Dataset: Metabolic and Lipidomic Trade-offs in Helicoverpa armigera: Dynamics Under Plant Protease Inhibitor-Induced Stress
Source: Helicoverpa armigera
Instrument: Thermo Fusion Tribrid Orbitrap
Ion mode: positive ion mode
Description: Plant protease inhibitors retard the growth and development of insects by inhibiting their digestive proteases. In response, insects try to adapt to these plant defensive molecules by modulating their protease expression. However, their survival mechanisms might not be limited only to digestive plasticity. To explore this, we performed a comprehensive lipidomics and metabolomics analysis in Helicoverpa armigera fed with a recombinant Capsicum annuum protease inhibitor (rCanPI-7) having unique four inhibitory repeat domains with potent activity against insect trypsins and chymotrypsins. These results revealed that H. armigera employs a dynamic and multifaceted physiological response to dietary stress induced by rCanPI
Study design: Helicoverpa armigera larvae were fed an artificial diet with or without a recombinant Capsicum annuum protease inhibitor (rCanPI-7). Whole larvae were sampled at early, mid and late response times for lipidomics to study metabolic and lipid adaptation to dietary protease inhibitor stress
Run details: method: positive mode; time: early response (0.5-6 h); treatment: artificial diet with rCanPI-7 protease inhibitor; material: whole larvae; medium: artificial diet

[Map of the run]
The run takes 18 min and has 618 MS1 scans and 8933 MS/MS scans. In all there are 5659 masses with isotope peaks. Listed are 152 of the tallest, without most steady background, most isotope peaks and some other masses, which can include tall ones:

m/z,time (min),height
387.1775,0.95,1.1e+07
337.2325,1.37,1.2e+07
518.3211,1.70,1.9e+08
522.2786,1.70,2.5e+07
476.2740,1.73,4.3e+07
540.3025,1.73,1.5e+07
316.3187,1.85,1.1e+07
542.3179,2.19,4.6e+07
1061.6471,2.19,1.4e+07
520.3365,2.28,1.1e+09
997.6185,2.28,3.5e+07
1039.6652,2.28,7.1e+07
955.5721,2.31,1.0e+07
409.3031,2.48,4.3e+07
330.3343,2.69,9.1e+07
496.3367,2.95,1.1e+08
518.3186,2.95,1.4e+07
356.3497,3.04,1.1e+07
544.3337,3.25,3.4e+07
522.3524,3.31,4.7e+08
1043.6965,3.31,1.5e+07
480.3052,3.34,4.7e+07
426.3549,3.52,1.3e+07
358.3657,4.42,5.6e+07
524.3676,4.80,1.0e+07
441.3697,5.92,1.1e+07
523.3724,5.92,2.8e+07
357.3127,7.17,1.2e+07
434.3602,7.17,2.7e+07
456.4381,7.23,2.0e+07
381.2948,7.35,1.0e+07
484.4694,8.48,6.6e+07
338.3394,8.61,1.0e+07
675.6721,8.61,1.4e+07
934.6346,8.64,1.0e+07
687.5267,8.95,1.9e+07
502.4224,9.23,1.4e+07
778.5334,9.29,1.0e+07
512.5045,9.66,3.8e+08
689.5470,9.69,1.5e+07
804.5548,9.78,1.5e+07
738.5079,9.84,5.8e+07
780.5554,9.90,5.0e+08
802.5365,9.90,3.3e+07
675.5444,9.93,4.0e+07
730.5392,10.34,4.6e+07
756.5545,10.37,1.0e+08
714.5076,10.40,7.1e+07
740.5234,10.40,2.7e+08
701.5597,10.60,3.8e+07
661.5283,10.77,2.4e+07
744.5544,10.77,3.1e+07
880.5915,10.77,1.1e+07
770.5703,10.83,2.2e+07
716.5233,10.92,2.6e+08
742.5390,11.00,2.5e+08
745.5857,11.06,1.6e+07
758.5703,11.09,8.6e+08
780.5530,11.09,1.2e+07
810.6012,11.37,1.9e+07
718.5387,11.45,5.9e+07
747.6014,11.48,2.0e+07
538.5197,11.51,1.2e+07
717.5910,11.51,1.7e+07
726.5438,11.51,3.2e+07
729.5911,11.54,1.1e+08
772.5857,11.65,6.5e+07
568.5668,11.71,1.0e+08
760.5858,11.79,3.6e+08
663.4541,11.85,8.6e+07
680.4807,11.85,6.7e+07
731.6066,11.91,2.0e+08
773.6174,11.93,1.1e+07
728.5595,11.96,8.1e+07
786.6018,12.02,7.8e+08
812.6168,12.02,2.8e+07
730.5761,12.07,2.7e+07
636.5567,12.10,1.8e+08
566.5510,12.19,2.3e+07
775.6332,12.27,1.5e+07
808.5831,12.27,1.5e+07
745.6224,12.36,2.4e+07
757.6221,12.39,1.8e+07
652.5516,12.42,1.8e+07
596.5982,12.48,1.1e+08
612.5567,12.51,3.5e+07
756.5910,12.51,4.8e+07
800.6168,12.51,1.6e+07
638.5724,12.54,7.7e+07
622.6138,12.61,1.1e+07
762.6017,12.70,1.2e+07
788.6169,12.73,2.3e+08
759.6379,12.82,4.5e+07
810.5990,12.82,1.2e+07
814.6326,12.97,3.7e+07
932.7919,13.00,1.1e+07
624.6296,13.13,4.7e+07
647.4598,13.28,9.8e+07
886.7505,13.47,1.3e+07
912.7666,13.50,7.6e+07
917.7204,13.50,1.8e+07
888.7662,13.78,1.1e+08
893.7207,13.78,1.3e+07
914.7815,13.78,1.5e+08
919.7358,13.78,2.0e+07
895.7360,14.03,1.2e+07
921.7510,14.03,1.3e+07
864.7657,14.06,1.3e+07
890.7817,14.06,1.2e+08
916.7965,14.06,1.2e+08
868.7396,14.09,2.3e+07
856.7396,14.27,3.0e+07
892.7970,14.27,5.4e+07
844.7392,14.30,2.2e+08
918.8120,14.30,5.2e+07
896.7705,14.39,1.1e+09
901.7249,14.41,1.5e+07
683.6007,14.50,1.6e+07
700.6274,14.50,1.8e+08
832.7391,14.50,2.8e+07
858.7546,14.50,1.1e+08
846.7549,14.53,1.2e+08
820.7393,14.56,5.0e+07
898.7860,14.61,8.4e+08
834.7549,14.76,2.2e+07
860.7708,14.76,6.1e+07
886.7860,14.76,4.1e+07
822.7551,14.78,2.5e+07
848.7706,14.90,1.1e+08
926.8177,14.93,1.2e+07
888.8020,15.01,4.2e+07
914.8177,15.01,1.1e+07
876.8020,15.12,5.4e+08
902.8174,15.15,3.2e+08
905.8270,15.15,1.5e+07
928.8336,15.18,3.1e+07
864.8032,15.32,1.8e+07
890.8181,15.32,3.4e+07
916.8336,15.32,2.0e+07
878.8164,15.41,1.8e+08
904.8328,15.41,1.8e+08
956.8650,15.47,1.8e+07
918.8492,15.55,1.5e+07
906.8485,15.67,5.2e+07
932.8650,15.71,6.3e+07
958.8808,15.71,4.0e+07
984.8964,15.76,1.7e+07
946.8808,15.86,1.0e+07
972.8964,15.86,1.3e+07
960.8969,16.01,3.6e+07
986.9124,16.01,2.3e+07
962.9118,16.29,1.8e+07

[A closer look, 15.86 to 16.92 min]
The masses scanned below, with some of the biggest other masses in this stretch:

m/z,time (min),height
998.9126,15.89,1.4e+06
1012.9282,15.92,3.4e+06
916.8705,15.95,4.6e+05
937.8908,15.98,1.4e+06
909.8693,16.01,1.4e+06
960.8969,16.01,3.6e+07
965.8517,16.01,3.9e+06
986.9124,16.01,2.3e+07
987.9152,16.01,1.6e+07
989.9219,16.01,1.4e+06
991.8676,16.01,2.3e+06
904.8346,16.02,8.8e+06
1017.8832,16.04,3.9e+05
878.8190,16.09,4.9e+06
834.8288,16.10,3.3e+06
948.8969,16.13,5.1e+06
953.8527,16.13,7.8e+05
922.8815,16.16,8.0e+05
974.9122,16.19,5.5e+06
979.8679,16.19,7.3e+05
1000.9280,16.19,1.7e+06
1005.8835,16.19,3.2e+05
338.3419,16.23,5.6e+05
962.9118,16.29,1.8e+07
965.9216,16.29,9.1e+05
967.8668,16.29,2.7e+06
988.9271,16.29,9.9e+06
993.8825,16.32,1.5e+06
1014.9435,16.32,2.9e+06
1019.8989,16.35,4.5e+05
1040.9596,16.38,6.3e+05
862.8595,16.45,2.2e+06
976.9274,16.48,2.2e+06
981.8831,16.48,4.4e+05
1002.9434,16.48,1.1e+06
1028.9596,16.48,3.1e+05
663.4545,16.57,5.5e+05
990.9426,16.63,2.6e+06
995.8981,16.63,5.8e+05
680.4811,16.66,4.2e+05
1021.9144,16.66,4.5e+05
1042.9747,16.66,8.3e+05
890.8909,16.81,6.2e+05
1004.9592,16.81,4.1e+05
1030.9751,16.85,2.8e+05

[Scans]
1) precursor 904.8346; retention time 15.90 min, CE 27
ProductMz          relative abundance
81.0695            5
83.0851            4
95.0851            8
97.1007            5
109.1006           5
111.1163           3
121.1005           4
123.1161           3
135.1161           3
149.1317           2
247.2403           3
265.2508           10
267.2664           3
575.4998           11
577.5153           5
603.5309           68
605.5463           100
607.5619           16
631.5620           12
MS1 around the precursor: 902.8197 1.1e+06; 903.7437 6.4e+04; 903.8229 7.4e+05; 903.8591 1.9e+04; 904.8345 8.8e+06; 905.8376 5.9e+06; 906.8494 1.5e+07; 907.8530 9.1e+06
Lipid: TG 54:2 (C57H106O6, [M+NH4]+).
Peak assignments: 81.0695 = C6H9+ | 95.0851 = C7H11+ | 97.1007 = C7H13+ | 109.1006 = C8H13+ | 265.2508 = C18H33O+ | 575.4998 = C37H67O4+ | 577.5153 = C37H69O4+ | 603.5309 = C39H71O4+ | 605.5463 = C39H73O4+ | 607.5619 = C39H75O4+ | 631.5620 = C41H75O4+

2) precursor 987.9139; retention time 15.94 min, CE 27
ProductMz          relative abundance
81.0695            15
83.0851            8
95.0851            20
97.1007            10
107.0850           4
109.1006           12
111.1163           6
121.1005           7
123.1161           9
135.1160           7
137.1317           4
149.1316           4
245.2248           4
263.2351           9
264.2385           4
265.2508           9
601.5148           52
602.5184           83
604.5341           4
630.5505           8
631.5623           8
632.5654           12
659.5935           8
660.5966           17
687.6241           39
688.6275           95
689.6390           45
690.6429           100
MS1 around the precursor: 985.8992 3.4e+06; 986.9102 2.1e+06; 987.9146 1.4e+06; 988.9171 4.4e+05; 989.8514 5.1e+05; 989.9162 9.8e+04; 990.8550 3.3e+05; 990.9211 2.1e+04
Ion formula C62H119N2O6+; adduct and structure open. This ion alone may not settle the call.
Peak assignments: 81.0695 = C6H9+ | 83.0851 = C6H11+ | 95.0851 = C7H11+ | 97.1007 = C7H13+ | 109.1006 = C8H13+ | 111.1163 = C8H15+ | 121.1005 = C9H13+ | 123.1161 = C9H15+ | 135.1160 = C10H15+ | 137.1317 = C10H17+ | 149.1316 = C11H17+ | 245.2248 = C18H29+ | 263.2351 = C18H31O+ | 265.2508 = C18H33O+

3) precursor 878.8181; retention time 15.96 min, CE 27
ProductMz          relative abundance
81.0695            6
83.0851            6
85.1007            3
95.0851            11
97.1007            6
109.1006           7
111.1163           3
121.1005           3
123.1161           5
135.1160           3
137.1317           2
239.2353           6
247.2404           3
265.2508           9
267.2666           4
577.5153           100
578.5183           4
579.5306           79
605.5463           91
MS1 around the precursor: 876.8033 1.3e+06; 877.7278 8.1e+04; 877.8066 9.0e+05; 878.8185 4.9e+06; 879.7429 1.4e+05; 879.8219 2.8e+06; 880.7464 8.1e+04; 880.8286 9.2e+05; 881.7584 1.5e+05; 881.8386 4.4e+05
Lipid: TG 52:1 (C55H104O6, [M+NH4]+). Sum composition; the individual chains are not resolved.
Peak assignments: 81.0695 = C6H9+ | 83.0851 = C6H11+ | 95.0851 = C7H11+ | 97.1007 = C7H13+ | 109.1006 = C8H13+ | 123.1161 = C9H15+ | 239.2353 = C16H31O+ | 265.2508 = C18H33O+ | 577.5153 = C37H69O4+ | 579.5306 = C37H71O4+ | 605.5463 = C39H73O4+

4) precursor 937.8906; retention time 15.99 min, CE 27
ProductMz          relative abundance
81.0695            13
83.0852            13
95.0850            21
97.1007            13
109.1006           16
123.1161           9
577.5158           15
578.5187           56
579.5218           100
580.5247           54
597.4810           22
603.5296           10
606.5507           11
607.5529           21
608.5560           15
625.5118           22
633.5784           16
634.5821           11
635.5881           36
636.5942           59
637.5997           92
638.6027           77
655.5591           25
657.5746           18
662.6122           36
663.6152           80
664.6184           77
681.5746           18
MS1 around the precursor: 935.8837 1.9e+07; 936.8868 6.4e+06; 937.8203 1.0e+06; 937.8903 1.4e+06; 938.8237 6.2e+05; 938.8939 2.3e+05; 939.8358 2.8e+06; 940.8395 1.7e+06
Ion formula C58H117N2O6+; adduct and structure open. This ion alone may not settle the call.
Peak assignments: 81.0695 = C6H9+ | 83.0852 = C6H11+ | 95.0850 = C7H11+ | 97.1007 = C7H13+ | 109.1006 = C8H13+ | 123.1161 = C9H15+ | 577.5158 = C32H69N2O6+ | 580.5247 = C36H70NO4+ | 603.5296 = C34H71N2O6+ | 608.5560 = C38H74NO4+ | 633.5784 = C36H77N2O6+ | 636.5942 = C40H78NO4+ | 638.6027 = C40H80NO4+ | 655.5591 = C38H75N2O6+ | 657.5746 = C38H77N2O6+ | 664.6184 = C42H82NO4+

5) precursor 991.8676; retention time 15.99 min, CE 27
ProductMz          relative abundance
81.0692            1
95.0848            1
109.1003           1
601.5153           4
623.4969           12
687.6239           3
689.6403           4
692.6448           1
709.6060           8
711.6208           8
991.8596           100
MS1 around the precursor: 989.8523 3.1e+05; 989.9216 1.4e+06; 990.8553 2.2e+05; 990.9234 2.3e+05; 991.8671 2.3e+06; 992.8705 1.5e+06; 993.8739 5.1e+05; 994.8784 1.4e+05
Likely formula C63H116O6 ([M+Na]+, ion C63H116NaO6+). Class: Glycerolipids.
Peak assignments: 81.0692 = C6H9+ | 95.0848 = C7H11+ | 109.1003 = C8H13+ | 623.4969 = C39H68NaO4+ | 991.8596 = C63H116NaO6+ (precursor)

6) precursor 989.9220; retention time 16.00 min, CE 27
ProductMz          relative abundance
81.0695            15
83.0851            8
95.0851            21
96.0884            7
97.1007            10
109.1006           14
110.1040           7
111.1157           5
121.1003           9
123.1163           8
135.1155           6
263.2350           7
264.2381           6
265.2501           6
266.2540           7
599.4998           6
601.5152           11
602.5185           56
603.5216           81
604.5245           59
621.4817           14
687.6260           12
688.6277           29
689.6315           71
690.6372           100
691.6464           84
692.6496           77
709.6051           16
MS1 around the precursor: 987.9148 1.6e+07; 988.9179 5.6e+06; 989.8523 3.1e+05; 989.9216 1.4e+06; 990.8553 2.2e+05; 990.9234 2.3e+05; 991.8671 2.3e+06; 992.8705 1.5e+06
Ion formula C62H121N2O6+; adduct and structure open. This ion alone may not settle the call.
Peak assignments: 81.0695 = C6H9+ | 83.0851 = C6H11+ | 95.0851 = C7H11+ | 97.1007 = C7H13+ | 109.1006 = C8H13+ | 111.1157 = C8H15+ | 121.1003 = C9H13+ | 123.1163 = C9H15+ | 135.1155 = C10H15+ | 263.2350 = C18H31O+ | 265.2501 = C18H33O+ | 599.4998 = C34H67N2O6+ | 601.5152 = C34H69N2O6+ | 604.5245 = C38H70NO4+ | 689.6315 = C40H85N2O6+ | 690.6372 = C44H84NO4+ | 692.6496 = C44H86NO4+ | 709.6051 = C42H81N2O6+

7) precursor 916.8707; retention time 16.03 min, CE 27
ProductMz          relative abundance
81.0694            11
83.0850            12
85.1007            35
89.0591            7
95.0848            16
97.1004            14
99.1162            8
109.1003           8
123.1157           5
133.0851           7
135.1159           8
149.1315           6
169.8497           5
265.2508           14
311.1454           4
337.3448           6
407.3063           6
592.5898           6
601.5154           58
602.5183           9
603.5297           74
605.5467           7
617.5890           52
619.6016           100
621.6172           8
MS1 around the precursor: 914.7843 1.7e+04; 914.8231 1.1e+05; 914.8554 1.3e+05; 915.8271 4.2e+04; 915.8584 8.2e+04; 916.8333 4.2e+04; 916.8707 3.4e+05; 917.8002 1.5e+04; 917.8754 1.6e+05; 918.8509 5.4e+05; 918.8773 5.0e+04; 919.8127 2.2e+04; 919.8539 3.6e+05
Tentative composition C59H114NO5+.
Peak assignments: 81.0694 = C6H9+ | 83.0850 = C6H11+ | 85.1007 = C6H13+ | 95.0848 = C7H11+ | 97.1004 = C7H13+ | 99.1162 = C7H15+ | 109.1003 = C8H13+ | 123.1157 = C9H15+ | 135.1159 = C10H15+ | 149.1315 = C11H17+ | 265.2508 = C18H33O+ | 337.3448 = C23H45O+ | 603.5297 = C39H71O4+ | 605.5467 = C39H73O4+ | 619.6016 = C41H79O3+ | 621.6172 = C41H81O3+

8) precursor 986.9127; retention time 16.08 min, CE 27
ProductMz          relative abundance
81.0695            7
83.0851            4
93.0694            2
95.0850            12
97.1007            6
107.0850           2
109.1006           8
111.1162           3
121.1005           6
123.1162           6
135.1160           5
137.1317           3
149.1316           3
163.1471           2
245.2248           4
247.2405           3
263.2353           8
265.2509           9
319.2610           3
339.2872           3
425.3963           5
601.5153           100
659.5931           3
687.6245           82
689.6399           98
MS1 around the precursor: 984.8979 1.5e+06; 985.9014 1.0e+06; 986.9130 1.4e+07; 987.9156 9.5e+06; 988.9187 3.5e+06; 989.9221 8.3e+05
Comes out with scan 5, and the two masses fit one molecule, C63H116O6, as [M+Na]+ there and [M+NH4]+ here. Level 3: TG 60:3 | C63H116O6 | [M+NH4]+.
Peak assignments: 81.0695 = C6H9+ | 83.0851 = C6H11+ | 95.0850 = C7H11+ | 97.1007 = C7H13+ | 109.1006 = C8H13+ | 121.1005 = C9H13+ | 123.1162 = C9H15+ | 135.1160 = C10H15+ | 263.2353 = C18H31O+ | 265.2509 = C18H33O+ | 425.3963 = C27H53O3+ | 601.5153 = C39H69O4+ | 687.6245 = C45H83O4+ | 689.6399 = C45H85O4+

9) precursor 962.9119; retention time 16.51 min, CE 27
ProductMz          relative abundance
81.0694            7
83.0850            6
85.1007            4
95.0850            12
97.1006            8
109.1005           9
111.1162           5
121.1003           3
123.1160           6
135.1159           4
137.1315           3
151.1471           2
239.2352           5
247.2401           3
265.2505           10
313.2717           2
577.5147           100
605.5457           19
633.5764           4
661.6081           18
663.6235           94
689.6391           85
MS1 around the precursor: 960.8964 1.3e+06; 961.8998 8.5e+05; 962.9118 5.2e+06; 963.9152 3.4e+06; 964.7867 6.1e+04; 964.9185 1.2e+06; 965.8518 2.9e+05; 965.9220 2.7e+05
triacylglycerol; TG 58:1; C61H116O6; [M+NH4]+.
Peak assignments: 81.0694 = C6H9+ | 83.0850 = C6H11+ | 95.0850 = C7H11+ | 97.1006 = C7H13+ | 109.1005 = C8H13+ | 111.1162 = C8H15+ | 123.1160 = C9H15+ | 239.2352 = C16H31O+ | 265.2505 = C18H33O+ | 577.5147 = C37H69O4+ | 605.5457 = C39H73O4+ | 661.6081 = C43H81O4+ | 663.6235 = C43H83O4+ | 689.6391 = C45H85O4+

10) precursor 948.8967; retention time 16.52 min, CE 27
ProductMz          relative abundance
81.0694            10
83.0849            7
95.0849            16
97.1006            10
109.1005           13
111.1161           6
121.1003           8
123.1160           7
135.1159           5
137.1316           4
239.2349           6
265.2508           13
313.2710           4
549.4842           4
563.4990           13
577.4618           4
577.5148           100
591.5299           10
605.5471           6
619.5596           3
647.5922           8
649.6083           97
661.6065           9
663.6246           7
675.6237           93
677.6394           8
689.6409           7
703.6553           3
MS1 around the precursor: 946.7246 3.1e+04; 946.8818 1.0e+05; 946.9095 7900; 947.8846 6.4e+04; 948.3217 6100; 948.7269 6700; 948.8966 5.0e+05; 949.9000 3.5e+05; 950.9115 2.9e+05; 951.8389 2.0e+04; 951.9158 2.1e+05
triacylglycerol; TG 57:1; C60H114O6; [M+NH4]+.
Peak assignments: 81.0694 = C6H9+ | 83.0849 = C6H11+ | 95.0849 = C7H11+ | 97.1006 = C7H13+ | 109.1005 = C8H13+ | 111.1161 = C8H15+ | 121.1003 = C9H13+ | 123.1160 = C9H15+ | 135.1159 = C10H15+ | 239.2349 = C16H31O+ | 265.2508 = C18H33O+ | 549.4842 = C35H65O4+ | 563.4990 = C36H67O4+ | 577.5148 = C37H69O4+ | 591.5299 = C38H71O4+ | 605.5471 = C39H73O4+ | 647.5922 = C42H79O4+ | 649.6083 = C42H81O4+ | 661.6065 = C43H81O4+ | 663.6246 = C43H83O4+ | 675.6237 = C44H83O4+ | 677.6394 = C44H85O4+ | 689.6409 = C45H85O4+

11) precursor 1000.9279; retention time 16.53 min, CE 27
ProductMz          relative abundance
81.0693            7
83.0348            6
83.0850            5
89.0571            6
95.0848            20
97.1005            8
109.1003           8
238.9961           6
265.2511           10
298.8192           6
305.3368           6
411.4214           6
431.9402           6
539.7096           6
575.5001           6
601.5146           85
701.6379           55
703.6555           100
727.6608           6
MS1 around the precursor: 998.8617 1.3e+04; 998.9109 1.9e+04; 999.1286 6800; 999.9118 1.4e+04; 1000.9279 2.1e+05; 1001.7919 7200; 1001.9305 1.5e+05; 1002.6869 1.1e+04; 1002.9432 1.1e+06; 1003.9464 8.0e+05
[M+NH4]+ of TG 61:3, C64H118O6 (rule-based lipid annotation).
Peak assignments: 81.0693 = C6H9+ | 83.0850 = C6H11+ | 95.0848 = C7H11+ | 97.1005 = C7H13+ | 109.1003 = C8H13+ | 265.2511 = C18H33O+ | 575.5001 = C37H67O4+ | 601.5146 = C39H69O4+ | 701.6379 = C46H85O4+ | 703.6555 = C46H87O4+ | 727.6608 = C48H87O4+

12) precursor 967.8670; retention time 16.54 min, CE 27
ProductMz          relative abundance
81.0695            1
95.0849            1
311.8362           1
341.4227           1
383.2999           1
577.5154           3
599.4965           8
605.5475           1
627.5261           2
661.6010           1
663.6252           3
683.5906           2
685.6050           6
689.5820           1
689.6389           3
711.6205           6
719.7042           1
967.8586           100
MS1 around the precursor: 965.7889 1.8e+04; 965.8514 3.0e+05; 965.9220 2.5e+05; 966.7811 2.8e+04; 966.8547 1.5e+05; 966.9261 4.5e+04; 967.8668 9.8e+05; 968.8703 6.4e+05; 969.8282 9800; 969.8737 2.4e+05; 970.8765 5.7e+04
Elutes with scan 9, and the two masses fit one molecule, C61H116O6, as [M+NH4]+ there and [M+Na]+ here. The ion is then C61H116NaO6+.
Peak assignments: 81.0695 = C6H9+ | 95.0849 = C7H11+ | 599.4965 = C37H68NaO4+ | 627.5261 = C39H72NaO4+ | 683.5906 = C43H80NaO4+ | 711.6205 = C45H84NaO4+ | 719.7042 = C49H92NaO+ | 967.8586 = C61H116NaO6+ (precursor)

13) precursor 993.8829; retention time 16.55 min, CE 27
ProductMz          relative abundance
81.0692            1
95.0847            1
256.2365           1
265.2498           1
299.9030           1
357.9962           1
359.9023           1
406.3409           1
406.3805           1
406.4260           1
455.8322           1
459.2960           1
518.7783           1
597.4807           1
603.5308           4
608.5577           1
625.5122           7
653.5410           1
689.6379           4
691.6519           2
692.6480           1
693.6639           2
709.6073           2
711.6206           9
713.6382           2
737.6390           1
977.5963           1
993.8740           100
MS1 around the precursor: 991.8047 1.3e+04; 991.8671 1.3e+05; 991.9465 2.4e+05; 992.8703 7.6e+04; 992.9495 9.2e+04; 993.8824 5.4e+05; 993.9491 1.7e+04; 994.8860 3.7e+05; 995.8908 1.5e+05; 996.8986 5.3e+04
Tentative composition C63H118NaO6+.
Peak assignments: 81.0692 = C6H9+ | 95.0847 = C7H11+ | 597.4807 = C37H66NaO4+ | 625.5122 = C39H70NaO4+ | 653.5410 = C41H74NaO4+ | 709.6073 = C45H82NaO4+ | 737.6390 = C47H86NaO4+ | 993.8740 = C63H118NaO6+ (precursor)

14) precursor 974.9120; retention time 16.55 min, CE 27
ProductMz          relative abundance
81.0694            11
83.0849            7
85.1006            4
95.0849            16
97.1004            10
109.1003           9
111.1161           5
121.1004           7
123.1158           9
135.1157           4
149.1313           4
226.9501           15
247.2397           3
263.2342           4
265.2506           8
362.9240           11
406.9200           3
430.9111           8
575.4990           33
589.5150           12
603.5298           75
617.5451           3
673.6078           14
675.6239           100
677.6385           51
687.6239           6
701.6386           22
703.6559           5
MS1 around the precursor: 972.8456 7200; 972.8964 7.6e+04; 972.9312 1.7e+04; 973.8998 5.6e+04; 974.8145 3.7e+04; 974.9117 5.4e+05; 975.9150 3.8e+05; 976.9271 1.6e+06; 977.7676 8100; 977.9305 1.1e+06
Level 3: TG 59:2 | C62H116O6 | [M+NH4]+. Only the total of carbons and double bonds is known.
Peak assignments: 81.0694 = C6H9+ | 83.0849 = C6H11+ | 95.0849 = C7H11+ | 97.1004 = C7H13+ | 109.1003 = C8H13+ | 111.1161 = C8H15+ | 121.1004 = C9H13+ | 123.1158 = C9H15+ | 149.1313 = C11H17+ | 265.2506 = C18H33O+ | 575.4990 = C37H67O4+ | 589.5150 = C38H69O4+ | 603.5298 = C39H71O4+ | 673.6078 = C44H81O4+ | 675.6239 = C44H83O4+ | 677.6385 = C44H85O4+ | 687.6239 = C45H83O4+ | 701.6386 = C46H85O4+ | 703.6559 = C46H87O4+

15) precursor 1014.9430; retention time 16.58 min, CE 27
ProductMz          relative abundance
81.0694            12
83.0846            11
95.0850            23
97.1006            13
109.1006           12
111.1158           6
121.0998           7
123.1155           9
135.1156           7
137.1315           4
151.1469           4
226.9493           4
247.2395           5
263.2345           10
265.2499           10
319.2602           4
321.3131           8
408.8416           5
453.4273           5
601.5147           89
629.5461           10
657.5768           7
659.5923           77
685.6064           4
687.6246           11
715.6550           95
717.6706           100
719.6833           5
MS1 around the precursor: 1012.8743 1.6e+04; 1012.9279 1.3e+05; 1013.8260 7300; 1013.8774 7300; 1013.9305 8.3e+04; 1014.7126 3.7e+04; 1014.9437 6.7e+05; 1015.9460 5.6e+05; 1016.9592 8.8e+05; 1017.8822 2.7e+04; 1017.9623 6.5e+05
triacylglycerol; TG 62:3; C65H120O6; [M+NH4]+.
Peak assignments: 81.0694 = C6H9+ | 83.0846 = C6H11+ | 95.0850 = C7H11+ | 97.1006 = C7H13+ | 109.1006 = C8H13+ | 111.1158 = C8H15+ | 121.0998 = C9H13+ | 123.1155 = C9H15+ | 135.1156 = C10H15+ | 151.1469 = C11H19+ | 247.2395 = C18H31+ | 263.2345 = C18H31O+ | 265.2499 = C18H33O+ | 321.3131 = C22H41O+ | 453.4273 = C29H57O3+ | 601.5147 = C39H69O4+ | 629.5461 = C41H73O4+ | 657.5768 = C43H77O4+ | 659.5923 = C43H79O4+ | 687.6246 = C45H83O4+ | 715.6550 = C47H87O4+ | 717.6706 = C47H89O4+ | 719.6833 = C47H91O4+

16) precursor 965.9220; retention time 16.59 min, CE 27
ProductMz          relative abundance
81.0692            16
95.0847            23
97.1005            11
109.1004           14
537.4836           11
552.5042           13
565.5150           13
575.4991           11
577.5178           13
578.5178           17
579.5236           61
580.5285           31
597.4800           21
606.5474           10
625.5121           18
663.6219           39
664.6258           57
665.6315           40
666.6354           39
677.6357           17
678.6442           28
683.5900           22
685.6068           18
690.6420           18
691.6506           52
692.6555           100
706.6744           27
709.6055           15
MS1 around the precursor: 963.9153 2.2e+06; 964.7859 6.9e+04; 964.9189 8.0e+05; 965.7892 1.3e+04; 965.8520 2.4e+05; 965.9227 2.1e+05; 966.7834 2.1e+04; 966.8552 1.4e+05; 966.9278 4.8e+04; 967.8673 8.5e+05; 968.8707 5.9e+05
Ion formula C60H121N2O6+; adduct and structure open. This ion alone may not settle the call.
Peak assignments: 81.0692 = C6H9+ | 95.0847 = C7H11+ | 97.1005 = C7H13+ | 109.1004 = C8H13+ | 537.4836 = C34H65O4+ | 565.5150 = C36H69O4+ | 575.4991 = C32H67N2O6+ | 580.5285 = C36H70NO4+ | 663.6219 = C43H83O4+ | 664.6258 = C42H82NO4+ | 666.6354 = C42H84NO4+ | 677.6357 = C44H85O4+ | 683.5900 = C40H79N2O6+ | 685.6068 = C40H81N2O6+ | 691.6506 = C45H87O4+ | 692.6555 = C44H86NO4+

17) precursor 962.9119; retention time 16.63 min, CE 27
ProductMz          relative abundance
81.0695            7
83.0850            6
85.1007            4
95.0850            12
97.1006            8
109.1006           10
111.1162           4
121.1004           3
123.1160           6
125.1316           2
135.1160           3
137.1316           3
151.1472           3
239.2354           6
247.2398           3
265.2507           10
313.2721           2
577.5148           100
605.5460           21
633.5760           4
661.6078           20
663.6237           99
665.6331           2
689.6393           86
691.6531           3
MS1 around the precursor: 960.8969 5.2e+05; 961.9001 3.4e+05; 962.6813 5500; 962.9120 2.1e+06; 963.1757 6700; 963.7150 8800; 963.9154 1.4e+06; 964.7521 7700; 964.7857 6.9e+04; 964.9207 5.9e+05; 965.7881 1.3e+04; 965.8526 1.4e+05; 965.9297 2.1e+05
triacylglycerol; TG 58:1; C61H116O6; [M+NH4]+.
Peak assignments: 81.0695 = C6H9+ | 83.0850 = C6H11+ | 95.0850 = C7H11+ | 97.1006 = C7H13+ | 109.1006 = C8H13+ | 123.1160 = C9H15+ | 239.2354 = C16H31O+ | 265.2507 = C18H33O+ | 577.5148 = C37H69O4+ | 605.5460 = C39H73O4+ | 633.5760 = C41H77O4+ | 661.6078 = C43H81O4+ | 663.6237 = C43H83O4+ | 689.6393 = C45H85O4+

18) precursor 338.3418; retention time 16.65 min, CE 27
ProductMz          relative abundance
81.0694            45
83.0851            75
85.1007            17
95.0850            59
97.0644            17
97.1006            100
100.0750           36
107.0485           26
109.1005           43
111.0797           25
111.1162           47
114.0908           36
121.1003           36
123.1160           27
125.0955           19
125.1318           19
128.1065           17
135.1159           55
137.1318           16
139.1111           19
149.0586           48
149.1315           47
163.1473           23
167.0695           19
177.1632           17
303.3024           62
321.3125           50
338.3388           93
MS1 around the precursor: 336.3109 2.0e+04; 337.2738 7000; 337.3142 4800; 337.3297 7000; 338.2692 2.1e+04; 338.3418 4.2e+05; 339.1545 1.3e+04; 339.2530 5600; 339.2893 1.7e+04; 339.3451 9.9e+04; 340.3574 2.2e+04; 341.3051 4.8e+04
Ion formula C22H44NO+; adduct and structure open. Class: Fatty Acyls.
Peak assignments: 81.0694 = C6H9+ | 83.0851 = C6H11+ | 85.1007 = C6H13+ | 95.0850 = C7H11+ | 97.0644 = C6H9O+ | 97.1006 = C7H13+ | 100.0750 = C5H10NO+ | 109.1005 = C8H13+ | 111.0797 = C7H11O+ | 111.1162 = C8H15+ | 114.0908 = C6H12NO+ | 121.1003 = C9H13+ | 123.1160 = C9H15+ | 125.0955 = C8H13O+ | 125.1318 = C9H17+ | 128.1065 = C7H14NO+ | 135.1159 = C10H15+ | 137.1318 = C10H17+ | 139.1111 = C9H15O+ | 149.1315 = C11H17+ | 163.1473 = C12H19+ | 177.1632 = C13H21+ | 303.3024 = C22H39+ loss of H2O + NH3 | 321.3125 = C22H41O+ loss of NH3 | 338.3388 = C22H44NO+ (precursor)

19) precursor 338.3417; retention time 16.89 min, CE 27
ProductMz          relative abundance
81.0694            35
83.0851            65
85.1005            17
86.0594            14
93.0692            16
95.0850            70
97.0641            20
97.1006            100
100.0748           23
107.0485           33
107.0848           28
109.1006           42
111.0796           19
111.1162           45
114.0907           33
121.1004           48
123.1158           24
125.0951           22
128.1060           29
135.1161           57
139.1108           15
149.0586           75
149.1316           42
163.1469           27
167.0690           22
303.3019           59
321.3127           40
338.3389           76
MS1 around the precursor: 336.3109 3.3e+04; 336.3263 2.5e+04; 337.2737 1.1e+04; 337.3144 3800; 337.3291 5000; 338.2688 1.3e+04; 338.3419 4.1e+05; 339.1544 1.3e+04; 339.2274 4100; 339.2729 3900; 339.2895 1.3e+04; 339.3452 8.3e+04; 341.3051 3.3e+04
Tentatively the lipid FA 22:1 amide (C22H43NO, [M+H]+).
Peak assignments: 81.0694 = C6H9+ | 83.0851 = C6H11+ | 85.1005 = C6H13+ | 86.0594 = C4H8NO+ | 93.0692 = C7H9+ | 95.0850 = C7H11+ | 97.0641 = C6H9O+ | 97.1006 = C7H13+ | 100.0748 = C5H10NO+ | 107.0848 = C8H11+ | 109.1006 = C8H13+ | 111.0796 = C7H11O+ | 111.1162 = C8H15+ | 114.0907 = C6H12NO+ | 121.1004 = C9H13+ | 123.1158 = C9H15+ | 125.0951 = C8H13O+ | 128.1060 = C7H14NO+ | 135.1161 = C10H15+ | 139.1108 = C9H15O+ | 149.1316 = C11H17+ | 163.1469 = C12H19+ | 303.3019 = C22H39+ loss of H2O + NH3 | 321.3127 = C22H41O+ loss of NH3 | 338.3389 = C22H44NO+ (precursor)

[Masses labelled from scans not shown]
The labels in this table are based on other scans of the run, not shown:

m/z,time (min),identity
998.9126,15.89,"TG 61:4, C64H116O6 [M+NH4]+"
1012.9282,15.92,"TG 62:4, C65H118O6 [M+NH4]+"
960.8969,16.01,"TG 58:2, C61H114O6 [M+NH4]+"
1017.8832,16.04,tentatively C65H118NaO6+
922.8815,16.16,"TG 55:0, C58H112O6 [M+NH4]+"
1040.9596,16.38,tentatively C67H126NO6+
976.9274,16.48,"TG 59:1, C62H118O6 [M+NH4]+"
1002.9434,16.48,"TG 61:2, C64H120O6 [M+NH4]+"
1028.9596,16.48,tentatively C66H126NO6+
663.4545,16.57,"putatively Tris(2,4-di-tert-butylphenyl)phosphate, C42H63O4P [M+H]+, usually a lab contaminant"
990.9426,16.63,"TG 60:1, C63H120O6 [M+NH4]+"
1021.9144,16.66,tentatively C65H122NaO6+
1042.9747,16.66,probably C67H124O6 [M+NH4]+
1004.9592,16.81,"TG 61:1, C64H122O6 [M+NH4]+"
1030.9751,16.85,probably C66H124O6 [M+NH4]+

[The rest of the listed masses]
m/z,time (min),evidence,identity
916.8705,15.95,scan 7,tentatively C59H114NO5+
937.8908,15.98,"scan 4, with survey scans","probably an isotope peak of 934.8809, and not the ion that its scan alone suggests"
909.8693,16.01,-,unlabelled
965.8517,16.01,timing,probably [M+Na]+ of the molecule that gives 960.8969 (TG 58:2)
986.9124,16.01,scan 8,"TG 60:3, C63H116O6 [M+NH4]+"
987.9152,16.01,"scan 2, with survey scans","probably an isotope peak of 986.9124, and not the ion that its scan alone suggests"
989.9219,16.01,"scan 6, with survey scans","probably an isotope peak of 986.9124, and not the ion that its scan alone suggests"
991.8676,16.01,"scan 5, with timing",probably [M+Na]+ of the molecule that gives 986.9124 (TG 60:3)
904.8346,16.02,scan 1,"TG 54:2, C57H106O6 [M+NH4]+"
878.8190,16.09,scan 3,"TG 52:1, C55H104O6 [M+NH4]+"
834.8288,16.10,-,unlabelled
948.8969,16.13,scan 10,"TG 57:1, C60H114O6 [M+NH4]+"
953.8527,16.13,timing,probably [M+Na]+ of the molecule that gives 948.8969 (TG 57:1)
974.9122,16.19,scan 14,"TG 59:2, C62H116O6 [M+NH4]+"
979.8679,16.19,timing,probably [M+Na]+ of the molecule that gives 974.9122 (TG 59:2)
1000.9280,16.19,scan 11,"TG 61:3, C64H118O6 [M+NH4]+"
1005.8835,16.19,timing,probably [M+Na]+ of the molecule that gives 1000.9280 (TG 61:3)
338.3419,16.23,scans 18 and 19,"tentatively FA 22:1 amide, C22H43NO [M+H]+, usually a lab contaminant"
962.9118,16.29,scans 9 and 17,"TG 58:1, C61H116O6 [M+NH4]+"
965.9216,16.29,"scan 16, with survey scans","probably an isotope peak of 962.9118, and not the ion that its scan alone suggests"
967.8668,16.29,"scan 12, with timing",probably [M+Na]+ of the molecule that gives 962.9118 (TG 58:1)
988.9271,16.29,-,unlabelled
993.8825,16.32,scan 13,tentatively C63H118NaO6+
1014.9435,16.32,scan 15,"TG 62:3, C65H120O6 [M+NH4]+"
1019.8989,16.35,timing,probably [M+Na]+ of the molecule that gives 1014.9435 (TG 62:3)
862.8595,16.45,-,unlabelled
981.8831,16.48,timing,probably [M+Na]+ of the molecule that gives 976.9274 (TG 59:1)
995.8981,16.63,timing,probably [M+Na]+ of the molecule that gives 990.9426 (TG 60:1)
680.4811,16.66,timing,"probably [M+NH4]+ of the molecule that gives 663.4545 (putatively Tris(2,4-di-tert-butylphenyl)phosphate), usually a lab contaminant"
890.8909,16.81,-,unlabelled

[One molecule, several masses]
- At 16.01 min, 2 masses probably come from one molecule, TG 60:3 (C63H116O6): 986.9124 [M+NH4]+ and 991.8676 [M+Na]+.
- At 16.01 min, 2 masses probably come from one molecule, TG 58:2 (C61H114O6): 960.8969 [M+NH4]+ and 965.8517 [M+Na]+.
- At 16.13 min, 2 masses probably come from one molecule, TG 57:1 (C60H114O6): 948.8969 [M+NH4]+ and 953.8527 [M+Na]+.
- At 16.19 min, 2 masses probably come from one molecule, TG 59:2 (C62H116O6): 974.9122 [M+NH4]+ and 979.8679 [M+Na]+.
- At 16.19 min, 2 masses probably come from one molecule, TG 61:3 (C64H118O6): 1000.9280 [M+NH4]+ and 1005.8835 [M+Na]+.
- At 16.29 min, 2 masses probably come from one molecule, TG 58:1 (C61H116O6): 962.9118 [M+NH4]+ and 967.8668 [M+Na]+.
- At 16.32 min, 2 masses probably come from one molecule, TG 62:3 (C65H120O6): 1014.9435 [M+NH4]+ and 1019.8989 [M+Na]+.
- At 16.48 min, 2 masses probably come from one molecule, TG 59:1 (C62H118O6): 976.9274 [M+NH4]+ and 981.8831 [M+Na]+.
- At 16.57 min, 2 masses probably come from one molecule, putatively Tris(2,4-di-tert-butylphenyl)phosphate (C42H63O4P), usually a lab contaminant: 663.4545 [M+H]+ and 680.4811 [M+NH4]+.
- At 16.63 min, 2 masses probably come from one molecule, TG 60:1 (C63H120O6): 990.9426 [M+NH4]+ and 995.8981 [M+Na]+.